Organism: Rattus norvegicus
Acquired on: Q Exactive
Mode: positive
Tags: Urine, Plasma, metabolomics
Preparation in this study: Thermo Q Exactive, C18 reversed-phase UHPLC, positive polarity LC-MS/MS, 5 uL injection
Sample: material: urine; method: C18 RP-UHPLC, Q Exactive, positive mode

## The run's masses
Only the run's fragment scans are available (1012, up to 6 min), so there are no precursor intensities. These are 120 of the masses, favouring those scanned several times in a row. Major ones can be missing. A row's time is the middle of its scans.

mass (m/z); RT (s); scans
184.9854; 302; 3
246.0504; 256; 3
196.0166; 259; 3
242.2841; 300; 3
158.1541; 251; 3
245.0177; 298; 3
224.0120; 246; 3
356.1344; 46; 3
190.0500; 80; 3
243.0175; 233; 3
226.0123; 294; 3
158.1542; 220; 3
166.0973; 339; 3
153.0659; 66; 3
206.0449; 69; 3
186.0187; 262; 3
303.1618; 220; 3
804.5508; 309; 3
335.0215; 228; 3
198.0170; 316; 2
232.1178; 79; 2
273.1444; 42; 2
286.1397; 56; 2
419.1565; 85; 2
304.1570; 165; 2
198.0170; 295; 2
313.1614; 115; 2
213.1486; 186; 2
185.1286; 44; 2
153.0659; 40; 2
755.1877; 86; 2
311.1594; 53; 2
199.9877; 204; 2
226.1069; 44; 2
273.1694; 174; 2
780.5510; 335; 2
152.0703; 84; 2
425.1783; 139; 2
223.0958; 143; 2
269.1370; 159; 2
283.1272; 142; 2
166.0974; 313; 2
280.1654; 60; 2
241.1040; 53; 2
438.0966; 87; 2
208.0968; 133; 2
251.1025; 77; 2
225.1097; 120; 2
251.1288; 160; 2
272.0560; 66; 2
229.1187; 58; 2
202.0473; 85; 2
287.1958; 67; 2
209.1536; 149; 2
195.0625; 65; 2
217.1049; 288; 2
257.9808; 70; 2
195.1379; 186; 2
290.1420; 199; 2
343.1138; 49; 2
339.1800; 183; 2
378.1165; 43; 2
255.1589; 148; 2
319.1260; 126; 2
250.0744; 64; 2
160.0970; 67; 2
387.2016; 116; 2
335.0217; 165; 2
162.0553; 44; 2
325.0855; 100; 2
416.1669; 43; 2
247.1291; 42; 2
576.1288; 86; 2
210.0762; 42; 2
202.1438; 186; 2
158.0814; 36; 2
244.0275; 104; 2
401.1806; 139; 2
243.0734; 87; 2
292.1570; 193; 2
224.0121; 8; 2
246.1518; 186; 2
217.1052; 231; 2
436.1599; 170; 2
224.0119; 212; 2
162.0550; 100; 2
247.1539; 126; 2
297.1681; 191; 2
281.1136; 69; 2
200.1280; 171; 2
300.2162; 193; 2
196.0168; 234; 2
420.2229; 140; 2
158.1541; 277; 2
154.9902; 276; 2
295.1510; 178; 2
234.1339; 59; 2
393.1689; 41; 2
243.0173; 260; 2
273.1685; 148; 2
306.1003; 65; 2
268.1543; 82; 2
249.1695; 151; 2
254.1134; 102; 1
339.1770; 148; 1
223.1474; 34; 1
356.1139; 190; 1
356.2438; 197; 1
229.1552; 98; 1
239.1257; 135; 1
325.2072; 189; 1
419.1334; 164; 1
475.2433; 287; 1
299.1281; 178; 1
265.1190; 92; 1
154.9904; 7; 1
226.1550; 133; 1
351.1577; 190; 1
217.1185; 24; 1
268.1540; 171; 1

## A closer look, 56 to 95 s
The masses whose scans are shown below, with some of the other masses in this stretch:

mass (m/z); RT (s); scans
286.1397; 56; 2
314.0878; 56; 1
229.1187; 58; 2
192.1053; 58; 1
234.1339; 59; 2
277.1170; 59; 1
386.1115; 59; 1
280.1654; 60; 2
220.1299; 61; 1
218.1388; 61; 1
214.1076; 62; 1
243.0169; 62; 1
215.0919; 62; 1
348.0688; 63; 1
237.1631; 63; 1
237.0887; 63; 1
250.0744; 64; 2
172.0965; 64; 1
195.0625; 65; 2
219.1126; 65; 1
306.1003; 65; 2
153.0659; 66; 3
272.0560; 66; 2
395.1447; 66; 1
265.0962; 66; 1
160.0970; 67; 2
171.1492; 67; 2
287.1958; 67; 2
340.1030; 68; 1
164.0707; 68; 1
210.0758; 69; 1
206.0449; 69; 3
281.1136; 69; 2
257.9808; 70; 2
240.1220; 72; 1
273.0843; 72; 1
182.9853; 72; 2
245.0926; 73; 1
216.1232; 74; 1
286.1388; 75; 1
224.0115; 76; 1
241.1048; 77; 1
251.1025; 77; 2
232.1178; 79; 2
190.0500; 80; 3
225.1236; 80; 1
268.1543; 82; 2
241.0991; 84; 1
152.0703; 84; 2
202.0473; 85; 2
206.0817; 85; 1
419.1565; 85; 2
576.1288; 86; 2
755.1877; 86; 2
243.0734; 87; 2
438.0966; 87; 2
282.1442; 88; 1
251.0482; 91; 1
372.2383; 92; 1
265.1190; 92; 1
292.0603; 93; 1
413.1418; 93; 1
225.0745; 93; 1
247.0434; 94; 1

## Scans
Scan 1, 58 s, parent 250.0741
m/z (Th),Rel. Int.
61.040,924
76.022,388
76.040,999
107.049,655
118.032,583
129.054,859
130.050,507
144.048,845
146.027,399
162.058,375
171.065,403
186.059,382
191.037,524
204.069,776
C9H16NO5S+; most likely C9H15NO5S as [M+H]+. No structure assigned. (p = 0.95).
Chance of each structure for C9H15NO5S [M+H]+:
- CC(=O)NC(CSCC(C)C(=O)O)C(=O)O 15%
- 3-[(2R)-2-acetamido-2-carboxyethyl]sulfanylbutanoic acid, CC(=O)NC(CSC(C)CC(=O)O)C(=O)O 10%
- not listed 75%
Fragment ions:
- 76.022 = C2H6NS+
- 76.040 = C2H6NO2+
- 107.049 = C7H7O+
- 118.032 = C4H8NOS+
- 129.054 = C6H9O3+
- 130.050 = C5H8NO3+
- 144.048 = C6H10NOS+
- 146.027 = C5H8NO2S+
- 162.058 = C6H12NO2S+ (C3H4O3 lost)
- 171.065 = C8H11O4+ (CH5NOS lost)
- 186.059 = C8H12NO2S+ (CH2O2 + H2O lost)
- 191.037 = C7H11O4S+ (C2H5NO lost)
- 204.069 = C8H14NO3S+ (CH2O2 lost)

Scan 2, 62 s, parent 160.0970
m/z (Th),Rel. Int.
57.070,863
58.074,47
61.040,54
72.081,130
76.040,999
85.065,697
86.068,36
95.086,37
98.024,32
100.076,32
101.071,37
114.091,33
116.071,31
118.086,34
Ion formula C7H14NO3+; adduct and structure open. (p = 1.00). Likely class: Carboxylic acids and derivatives.
Fragment ions:
- 57.070 = C4H9+
- 72.081 = C4H10N+ (C3H4O3 lost)
- 76.040 = C2H6NO2+ (C5H8O lost)
- 85.065 = C5H9O+ (C2H5NO2 lost)

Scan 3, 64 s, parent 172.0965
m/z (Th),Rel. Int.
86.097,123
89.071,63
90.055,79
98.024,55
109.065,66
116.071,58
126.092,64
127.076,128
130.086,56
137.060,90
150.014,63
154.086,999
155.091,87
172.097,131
Ion formula C8H14NO3+; adduct and structure open. (p = 0.99).
Fragment ions:
- 86.097 = C5H12N+ (C3H2O3 lost)
- 90.055 = C3H8NO2+ (C5H6O lost)
- 98.024 = C4H4NO2+ (C4H10O lost)
- 109.065 = C7H9O+ (CH5NO2 lost)
- 116.071 = C5H10NO2+ (C3H4O lost)
- 126.092 = C7H12NO+ (CH2O2 lost)
- 127.076 = C7H11O2+ (CH3NO lost)
- 130.086 = C6H12NO2+ (C2H2O lost)
- 137.060 = C8H9O2+ (H2O + NH3 lost)
- 154.086 = C8H12NO2+ (H2O lost)
- 172.097 = C8H14NO3+ (precursor)

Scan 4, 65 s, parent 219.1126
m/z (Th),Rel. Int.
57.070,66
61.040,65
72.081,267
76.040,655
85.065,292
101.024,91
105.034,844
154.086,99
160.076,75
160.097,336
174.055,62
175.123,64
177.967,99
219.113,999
Ion formula C12H15N2O2+; adduct and structure open. (p = 0.98).
Fragment ions:
- 57.070 = C4H9+
- 72.081 = C4H10N+
- 76.040 = C2H6NO2+
- 85.065 = C5H9O+
- 105.034 = C7H5O+
- 154.086 = C8H12NO2+ (C4H3N lost)
- 160.076 = C10H10NO+ (C2H5NO lost)
- 174.055 = C10H8NO2+ (C2H7N lost)
- 175.123 = C11H15N2+ (CO2 lost)
- 219.113 = C12H15N2O2+ (precursor)

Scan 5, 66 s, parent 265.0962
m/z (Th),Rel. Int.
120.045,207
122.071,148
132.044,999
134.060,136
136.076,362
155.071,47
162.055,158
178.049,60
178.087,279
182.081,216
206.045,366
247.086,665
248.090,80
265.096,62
C16H13N2O2+; most likely C16H12N2O2 as [M+H]+. No structure assigned. (p = 0.91).
Chance of each structure for C16H12N2O2 [M+H]+:
- 2-(3-oxo-1,2-dihydroindol-2-yl)-1,2-dihydroindol-3-one, O=C1c2ccccc2NC1C1Nc2ccccc2C1=O 11%
- 1-(3-oxo-1,2-dihydroindol-2-yl)-2H-indol-3-one, O=C1CN(C2Nc3ccccc3C2=O)c2ccccc21 3%
- not listed 86%
Fragment ions:
- 120.045 = C7H6NO+
- 132.044 = C8H6NO+
- 134.060 = C8H8NO+
- 162.055 = C9H8NO2+
- 247.086 = C16H11N2O+ (H2O lost)
- 265.096 = C16H13N2O2+ (precursor)

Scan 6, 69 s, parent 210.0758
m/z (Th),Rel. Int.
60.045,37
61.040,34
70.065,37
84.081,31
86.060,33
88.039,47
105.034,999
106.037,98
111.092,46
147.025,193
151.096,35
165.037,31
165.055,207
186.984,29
Ion formula C10H12NO4+; adduct and structure open. (p = 0.98).
Fragment ions:
- 88.039 = C3H6NO2+
- 105.034 = C7H5O+
- 165.055 = C9H9O3+ (CH3NO lost)

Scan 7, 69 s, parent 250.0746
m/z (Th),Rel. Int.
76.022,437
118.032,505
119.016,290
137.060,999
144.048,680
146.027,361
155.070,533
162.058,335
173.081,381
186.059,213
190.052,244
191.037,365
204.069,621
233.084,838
C9H16NO5S+; most likely C9H15NO5S as [M+H]+. No structure assigned. (p = 0.95).
Chance of each structure for C9H15NO5S [M+H]+:
- CC(=O)NC(CSCC(C)C(=O)O)C(=O)O 15%
- 3-[(2R)-2-acetamido-2-carboxyethyl]sulfanylbutanoic acid, CC(=O)NC(CSC(C)CC(=O)O)C(=O)O 10%
- not listed 75%
Fragment ions:
- 76.022 = C2H6NS+
- 118.032 = C4H8NOS+
- 119.016 = C4H7O2S+
- 137.060 = C8H9O2+
- 144.048 = C6H10NOS+
- 146.027 = C5H8NO2S+
- 155.070 = C8H11O3+ (CH5NO2S lost)
- 162.058 = C6H12NO2S+ (C3H4O3 lost)
- 173.081 = C8H13O4+ (CH3NOS lost)
- 186.059 = C8H12NO2S+ (CH2O2 + H2O lost)
- 190.052 = C7H12NO3S+ (C2H4O2 lost)
- 191.037 = C7H11O4S+ (C2H5NO lost)
- 204.069 = C8H14NO3S+ (CH2O2 lost)

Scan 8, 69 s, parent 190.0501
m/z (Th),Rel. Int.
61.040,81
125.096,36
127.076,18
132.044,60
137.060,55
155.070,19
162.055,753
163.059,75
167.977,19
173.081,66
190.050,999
Ion formula C10H8NO3+; adduct and structure open. Possibly formed in the source. (p = 1.00).
Fragment ions:
- 132.044 = C8H6NO+ (C2H2O2 lost)
- 162.055 = C9H8NO2+ (CO lost)
- 190.050 = C10H8NO3+ (precursor)

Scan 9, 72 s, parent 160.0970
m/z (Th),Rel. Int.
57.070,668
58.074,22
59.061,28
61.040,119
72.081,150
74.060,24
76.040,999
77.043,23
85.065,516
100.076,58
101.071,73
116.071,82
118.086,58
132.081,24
Ion formula C7H14NO3+; adduct and structure open. (p = 1.00). Likely class: Carboxylic acids and derivatives.
Fragment ions:
- 57.070 = C4H9+
- 72.081 = C4H10N+ (C3H4O3 lost)
- 76.040 = C2H6NO2+ (C5H8O lost)
- 85.065 = C5H9O+ (C2H5NO2 lost)
- 100.076 = C5H10NO+ (C2H4O2 lost)
- 116.071 = C5H10NO2+ (C2H4O lost)
- 118.086 = C5H12NO2+ (C2H2O lost)

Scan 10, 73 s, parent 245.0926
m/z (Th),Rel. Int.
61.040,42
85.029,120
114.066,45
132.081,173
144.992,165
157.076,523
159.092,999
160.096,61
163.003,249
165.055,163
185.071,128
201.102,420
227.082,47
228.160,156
Formula C13H12N2O3 ([M+H]+), rings plus double bonds: 9. No structure assigned.
Fragment ions:
- 85.029 = C4H5O2+
- 132.081 = C9H10N+
- 157.076 = C10H9N2+ (C3H4O3 lost)
- 159.092 = C10H11N2+ (C3H2O3 lost)
- 165.055 = C9H9O3+ (C4H4N2 lost)
- 185.071 = C11H9N2O+ (C2H4O2 lost)
- 201.102 = C12H13N2O+ (CO2 lost)
- 227.082 = C13H11N2O2+ (H2O lost)

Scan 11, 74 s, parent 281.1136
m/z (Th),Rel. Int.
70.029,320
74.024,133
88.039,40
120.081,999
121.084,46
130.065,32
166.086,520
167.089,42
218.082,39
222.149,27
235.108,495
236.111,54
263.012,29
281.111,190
[M+H]+ of C13H16N2O5; best candidate, uncertain: beta-aspartyl-phenylalanine, NC(CC(=O)NC(Cc1ccccc1)C(=O)O)C(=O)O. (p = 0.62).
Chance of each structure for C13H16N2O5 [M+H]+:
- beta-aspartyl-phenylalanine, NC(CC(=O)NC(Cc1ccccc1)C(=O)O)C(=O)O 62%
- Asp-Phe, NC(CC(=O)O)C(=O)NC(Cc1ccccc1)C(=O)O 5%
- not listed 33%
Fragment ions:
- 70.029 = C3H4NO+
- 74.024 = C2H4NO2+
- 120.081 = C8H10N+
- 166.086 = C9H12NO2+
- 235.108 = C12H15N2O3+ (CH2O2 lost)
- 281.111 = C13H17N2O5+ (precursor)

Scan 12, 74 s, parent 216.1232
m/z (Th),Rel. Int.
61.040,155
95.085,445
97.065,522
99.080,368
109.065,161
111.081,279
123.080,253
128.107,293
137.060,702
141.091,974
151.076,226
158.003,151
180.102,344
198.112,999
C10H18NO4+; most likely C10H17NO4 as [M+H]+. No structure assigned. This scan alone may not settle the call. (p = 0.78).
Fragment ions:
- 95.085 = C7H11+
- 97.065 = C6H9O+
- 99.080 = C6H11O+
- 109.065 = C7H9O+
- 111.081 = C7H11O+
- 123.080 = C8H11O+ (C2H7NO3 lost)
- 128.107 = C7H14NO+ (C3H4O3 lost)
- 137.060 = C8H9O2+
- 141.091 = C8H13O2+ (C2H5NO2 lost)
- 151.076 = C9H11O2+
- 180.102 = C10H14NO2+ (2 H2O lost)
- 198.112 = C10H16NO3+ (H2O lost)

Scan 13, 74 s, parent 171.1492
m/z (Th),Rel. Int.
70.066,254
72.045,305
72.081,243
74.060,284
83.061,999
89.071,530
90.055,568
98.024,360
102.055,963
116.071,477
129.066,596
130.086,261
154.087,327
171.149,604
Best ion formula, uncertain: C9H19N2O+. This scan alone may not settle the call.

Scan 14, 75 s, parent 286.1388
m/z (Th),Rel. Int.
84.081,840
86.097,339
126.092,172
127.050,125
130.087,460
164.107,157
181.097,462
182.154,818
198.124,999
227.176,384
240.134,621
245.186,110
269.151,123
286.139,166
Ranked ion formulas (unconfirmed): C12H20N3O5+ 0.30. Mass differences fit CH2O2 to 240.134. Small ions: 130.087 C6H12NO2+, 127.050 C5H7N2O2+, 126.092 C7H12NO+, 86.097 C5H12N+, 84.081 C5H10N+. Commonly read as 86.097 (leucine or isoleucine immonium), 84.081 (lysine or pipecolate immonium), though other structures fit.

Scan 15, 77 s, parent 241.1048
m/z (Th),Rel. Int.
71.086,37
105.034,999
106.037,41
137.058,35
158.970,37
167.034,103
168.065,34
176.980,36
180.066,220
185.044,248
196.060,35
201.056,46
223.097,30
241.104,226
Unknown.

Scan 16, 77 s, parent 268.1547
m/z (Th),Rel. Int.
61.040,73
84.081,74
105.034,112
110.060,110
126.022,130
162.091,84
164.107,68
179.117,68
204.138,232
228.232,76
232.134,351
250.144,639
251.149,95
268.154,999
Best ion formula, uncertain: C14H22NO4+. (p = 0.81).
Fragment ions:
- 84.081 = C5H10N+
- 105.034 = C7H5O+
- 110.060 = C6H8NO+
- 162.091 = C10H12NO+
- 164.107 = C10H14NO+
- 204.138 = C13H18NO+ (CH2O2 + H2O lost)
- 232.134 = C14H18NO2+ (2 H2O lost)
- 250.144 = C14H20NO3+ (H2O lost)
- 268.154 = C14H22NO4+ (precursor)

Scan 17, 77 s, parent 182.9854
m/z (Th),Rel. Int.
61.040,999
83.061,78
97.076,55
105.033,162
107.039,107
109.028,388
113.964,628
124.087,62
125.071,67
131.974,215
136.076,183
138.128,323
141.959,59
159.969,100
Reads as inorganic or metal-containing ion. This scan alone may not settle the call. (p = 0.78)

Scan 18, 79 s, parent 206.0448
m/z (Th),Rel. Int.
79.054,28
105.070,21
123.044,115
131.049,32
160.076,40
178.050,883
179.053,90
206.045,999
C10H8NO4+; most likely C10H7NO4 as [M+H]+. No structure assigned. (p = 0.97). Likely class: Quinolines and derivatives.
Chance of each structure for C10H7NO4 [M+H]+:
- xanthurenic acid, O=C(O)c1cc(O)c2cccc(O)c2n1 35%
- 6-hydroxykynurenic acid, O=C(O)c1cc(=O)c2cc(O)ccc2[nH]1 5%
- (8-hydroxy-4-oxo-1H-quinolin-2-yl) formate, O=COc1cc(=O)c2cccc(O)c2[nH]1 4%
- not listed 56%
Fragment ions:
- 123.044 = C7H7O2+ (C3HNO2 lost)
- 178.050 = C9H8NO3+ (CO lost)
- 206.045 = C10H8NO4+ (precursor)

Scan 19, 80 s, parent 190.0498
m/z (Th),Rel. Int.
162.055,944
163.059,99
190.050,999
C10H8NO3+; most likely C10H7NO3 as [M+H]+. No structure assigned. (p = 0.86).
Chance of each structure for C10H7NO3 [M+H]+:
- Kynurenic acid, O=C(O)c1cc(=O)c2ccccc2[nH]1 43%
- (8-hydroxyquinolin-2-yl) formate, O=COc1ccc2cccc(O)c2n1 8%
- not listed 49%
Fragment ions:
- 162.055 = C9H8NO2+ (CO lost)
- 190.050 = C10H8NO3+ (precursor)

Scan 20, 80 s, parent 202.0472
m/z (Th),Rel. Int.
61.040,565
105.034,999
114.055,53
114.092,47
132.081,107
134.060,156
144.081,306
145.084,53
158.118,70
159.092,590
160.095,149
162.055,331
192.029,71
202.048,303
Ion formula C9H9NNaO3+; adduct and structure open. Another ion of the same compound would help confirm this.

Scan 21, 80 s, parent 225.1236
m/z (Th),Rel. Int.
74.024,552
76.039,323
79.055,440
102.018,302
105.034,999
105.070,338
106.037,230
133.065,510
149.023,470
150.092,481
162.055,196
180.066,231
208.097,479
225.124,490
C11H17N2O3+; most likely C11H16N2O3 as [M+H]+. No structure assigned. (p = 0.85).
Fragment ions:
- 74.024 = C2H4NO2+
- 76.039 = C2H6NO2+
- 79.055 = C6H7+
- 102.018 = C3H4NO3+
- 105.034 = C7H5O+
- 105.070 = C8H9+
- 133.065 = C9H9O+ (C2H8N2O2 lost)
- 150.092 = C9H12NO+ (C2H5NO2 lost)
- 162.055 = C9H8NO2+
- 180.066 = C9H10NO3+ (C2H7N lost)
- 208.097 = C11H14NO3+ (NH3 lost)
- 225.124 = C11H17N2O3+ (precursor)

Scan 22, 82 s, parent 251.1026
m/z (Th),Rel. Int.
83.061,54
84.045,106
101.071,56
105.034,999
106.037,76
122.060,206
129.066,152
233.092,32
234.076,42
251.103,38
Likely 5-amino-2-benzamido-5-oxopentanoic acid, NC(=O)CCC(NC(=O)c1ccccc1)C(=O)O (C12H14N2O4, [M+H]+). (p = 0.72).
Chance of each structure for C12H14N2O4 [M+H]+:
- 5-amino-2-benzamido-5-oxopentanoic acid, NC(=O)CCC(NC(=O)c1ccccc1)C(=O)O 72%
- not listed 28%
Fragment ions:
- 83.061 = C4H7N2+
- 84.045 = C4H6NO+
- 101.071 = C4H9N2O+
- 105.034 = C7H5O+ benzoyl
- 122.060 = C7H8NO+ from *NC(=O)c1ccccc1
- 129.066 = C5H9N2O2+
- 234.076 = C12H12NO4+ (NH3 lost)
- 251.103 = C12H15N2O4+ (precursor)

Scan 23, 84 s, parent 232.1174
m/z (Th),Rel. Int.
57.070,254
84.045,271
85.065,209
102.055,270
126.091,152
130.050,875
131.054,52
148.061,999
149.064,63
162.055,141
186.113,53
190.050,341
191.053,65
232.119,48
C10H18NO5+; most likely C10H17NO5 as [M+H]+. No structure assigned. (p = 0.99). Likely class: Carboxylic acids and derivatives.
Fragment ions:
- 57.070 = C4H9+
- 84.045 = C4H6NO+
- 85.065 = C5H9O+
- 102.055 = C4H8NO2+
- 126.091 = C7H12NO+
- 130.050 = C5H8NO3+
- 148.061 = C5H10NO4+ (C5H8O lost)
- 162.055 = C9H8NO2+
- 186.113 = C9H16NO3+ (CH2O2 lost)
- 232.119 = C10H18NO5+ (precursor)

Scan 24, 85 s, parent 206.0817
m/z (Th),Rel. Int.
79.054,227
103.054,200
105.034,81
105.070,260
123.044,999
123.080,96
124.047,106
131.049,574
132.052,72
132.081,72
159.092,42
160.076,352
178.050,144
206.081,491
C11H12NO3+; most likely C11H11NO3 as [M+H]+. No structure assigned. (p = 0.74).
Fragment ions:
- 79.054 = C6H7+
- 103.054 = C8H7+
- 105.034 = C7H5O+
- 105.070 = C8H9+
- 123.044 = C7H7O2+ (C4H5NO lost)
- 123.080 = C8H11O+ (C3HNO2 lost)
- 131.049 = C9H7O+ (C2H5NO2 lost)
- 132.081 = C9H10N+ (C2H2O3 lost)
- 160.076 = C10H10NO+ (CH2O2 lost)
- 178.050 = C9H8NO3+ (C2H4 lost)
- 206.081 = C11H12NO3+ (precursor)

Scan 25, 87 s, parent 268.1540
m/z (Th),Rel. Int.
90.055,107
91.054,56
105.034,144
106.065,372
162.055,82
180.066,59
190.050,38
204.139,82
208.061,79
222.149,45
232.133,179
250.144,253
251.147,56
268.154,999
Ion formula C14H22NO4+; adduct and structure open. (p = 0.98).
Fragment ions:
- 90.055 = C3H8NO2+
- 91.054 = C7H7+
- 105.034 = C7H5O+
- 106.065 = C7H8N+
- 180.066 = C9H10NO3+ (C5H12O lost)
- 204.139 = C13H18NO+ (CH2O2 + H2O lost)
- 222.149 = C13H20NO2+ (CH2O2 lost)
- 232.133 = C14H18NO2+ (2 H2O lost)
- 250.144 = C14H20NO3+ (H2O lost)
- 268.154 = C14H22NO4+ (precursor)

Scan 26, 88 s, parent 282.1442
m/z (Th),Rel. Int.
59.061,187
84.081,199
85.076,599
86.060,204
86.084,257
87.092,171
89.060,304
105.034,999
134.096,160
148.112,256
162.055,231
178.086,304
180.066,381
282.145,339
Level 4: C13H19N3O4 | [M+H]+.
Fragment ions:
- 59.061 = C2H7N2+
- 84.081 = C5H10N+
- 85.076 = C4H9N2+
- 86.060 = C4H8NO+
- 87.092 = C4H11N2+
- 89.060 = C4H9O2+
- 105.034 = C7H5O+
- 134.096 = C9H12N+
- 148.112 = C10H14N+
- 162.055 = C9H8NO2+
- 178.086 = C10H12NO2+
- 180.066 = C9H10NO3+
- 282.145 = C13H20N3O4+ (precursor)

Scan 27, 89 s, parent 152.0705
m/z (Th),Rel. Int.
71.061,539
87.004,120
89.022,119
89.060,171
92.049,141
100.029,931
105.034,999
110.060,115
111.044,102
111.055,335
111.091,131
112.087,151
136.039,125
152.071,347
C8H10NO2+; most likely C8H9NO2 as [M+H]+. No structure assigned. Much of the strong signal is not assigned to this ion.

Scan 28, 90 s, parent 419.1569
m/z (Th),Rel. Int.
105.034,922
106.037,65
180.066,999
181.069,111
Ranked ion formulas (unconfirmed): C22H22F3N2O3+ 0.64; C19H23N4O7+ 0.35. Top candidate: [M+H]+ of C22H21F3N2O3. Assuming C22H22F3N2O3+: assigned ions: 180.066 C9H10NO3+, 105.034 C7H5O+.

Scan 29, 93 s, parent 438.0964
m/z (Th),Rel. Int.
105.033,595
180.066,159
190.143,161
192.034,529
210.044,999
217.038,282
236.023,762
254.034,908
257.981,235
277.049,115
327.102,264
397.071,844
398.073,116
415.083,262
Ranked ion formulas (unconfirmed): C18H20N3O8S+ 0.49.

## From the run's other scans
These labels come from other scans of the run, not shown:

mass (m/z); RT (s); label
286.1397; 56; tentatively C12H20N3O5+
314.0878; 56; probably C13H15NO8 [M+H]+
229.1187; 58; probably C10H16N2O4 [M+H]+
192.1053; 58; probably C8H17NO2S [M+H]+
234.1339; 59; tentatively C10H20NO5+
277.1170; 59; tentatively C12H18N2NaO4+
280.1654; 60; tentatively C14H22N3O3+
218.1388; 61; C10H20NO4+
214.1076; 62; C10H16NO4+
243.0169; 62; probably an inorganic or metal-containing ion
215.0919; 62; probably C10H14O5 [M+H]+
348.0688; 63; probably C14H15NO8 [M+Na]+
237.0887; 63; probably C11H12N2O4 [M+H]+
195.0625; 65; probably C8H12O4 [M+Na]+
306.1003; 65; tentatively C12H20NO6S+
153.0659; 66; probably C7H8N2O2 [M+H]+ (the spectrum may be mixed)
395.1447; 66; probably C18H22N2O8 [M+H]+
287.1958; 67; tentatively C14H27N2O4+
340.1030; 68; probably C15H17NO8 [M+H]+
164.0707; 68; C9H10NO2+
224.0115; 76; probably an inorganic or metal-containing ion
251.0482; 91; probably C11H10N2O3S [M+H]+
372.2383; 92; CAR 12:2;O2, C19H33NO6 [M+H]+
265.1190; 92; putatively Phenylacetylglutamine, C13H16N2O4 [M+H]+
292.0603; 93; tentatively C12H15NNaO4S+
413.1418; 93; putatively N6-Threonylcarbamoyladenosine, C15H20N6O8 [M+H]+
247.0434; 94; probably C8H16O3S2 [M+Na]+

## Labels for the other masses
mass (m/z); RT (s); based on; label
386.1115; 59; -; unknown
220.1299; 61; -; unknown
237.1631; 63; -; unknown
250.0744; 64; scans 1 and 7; probably C9H15NO5S [M+H]+
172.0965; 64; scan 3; C8H14NO3+
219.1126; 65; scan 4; C12H15N2O2+
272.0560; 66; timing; probably [M+Na]+ of the molecule that gives 250.0744 (C9H15NO5S)
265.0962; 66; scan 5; probably C16H12N2O2 [M+H]+
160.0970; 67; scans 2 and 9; C7H14NO3+
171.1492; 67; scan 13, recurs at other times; tentatively C9H19N2O+ (perhaps background, or a peak's tail)
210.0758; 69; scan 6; C10H12NO4+
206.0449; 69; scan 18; probably C10H7NO4 [M+H]+
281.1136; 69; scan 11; tentatively beta-aspartyl-phenylalanine, C13H16N2O5 [M+H]+
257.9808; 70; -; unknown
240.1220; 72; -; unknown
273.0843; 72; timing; probably [M+Na]+ of the molecule that gives 251.1025 (likely 5-amino-2-benzamido-5-oxopentanoic acid)
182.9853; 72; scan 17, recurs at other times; probably an inorganic or metal-containing ion (perhaps background, or a peak's tail)
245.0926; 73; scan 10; probably C13H12N2O3 [M+H]+
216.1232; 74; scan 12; probably C10H17NO4 [M+H]+
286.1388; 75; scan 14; unknown
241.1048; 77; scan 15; unknown
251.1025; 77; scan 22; likely 5-amino-2-benzamido-5-oxopentanoic acid, C12H14N2O4 [M+H]+
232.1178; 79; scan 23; probably C10H17NO5 [M+H]+
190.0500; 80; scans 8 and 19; probably C10H7NO3 [M+H]+
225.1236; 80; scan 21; probably C11H16N2O3 [M+H]+
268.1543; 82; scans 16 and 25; tentatively C14H22NO4+
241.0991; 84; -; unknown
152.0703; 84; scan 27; probably C8H9NO2 [M+H]+ (the spectrum may be mixed)
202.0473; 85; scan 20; probably C9H9NNaO3+
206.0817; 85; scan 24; probably C11H11NO3 [M+H]+
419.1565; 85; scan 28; unknown
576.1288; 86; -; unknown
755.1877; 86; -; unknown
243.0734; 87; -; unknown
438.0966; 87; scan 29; unknown
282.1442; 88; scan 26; probably C13H19N3O4 [M+H]+
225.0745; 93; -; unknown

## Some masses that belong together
- At 64 s, 2 masses probably come from one molecule, C9H15NO5S: 250.0744 [M+H]+ and 272.0560 [M+Na]+.
- At 77 s, 2 masses probably come from one molecule, likely 5-amino-2-benzamido-5-oxopentanoic acid (C12H14N2O4): 251.1025 [M+H]+ and 273.0843 [M+Na]+.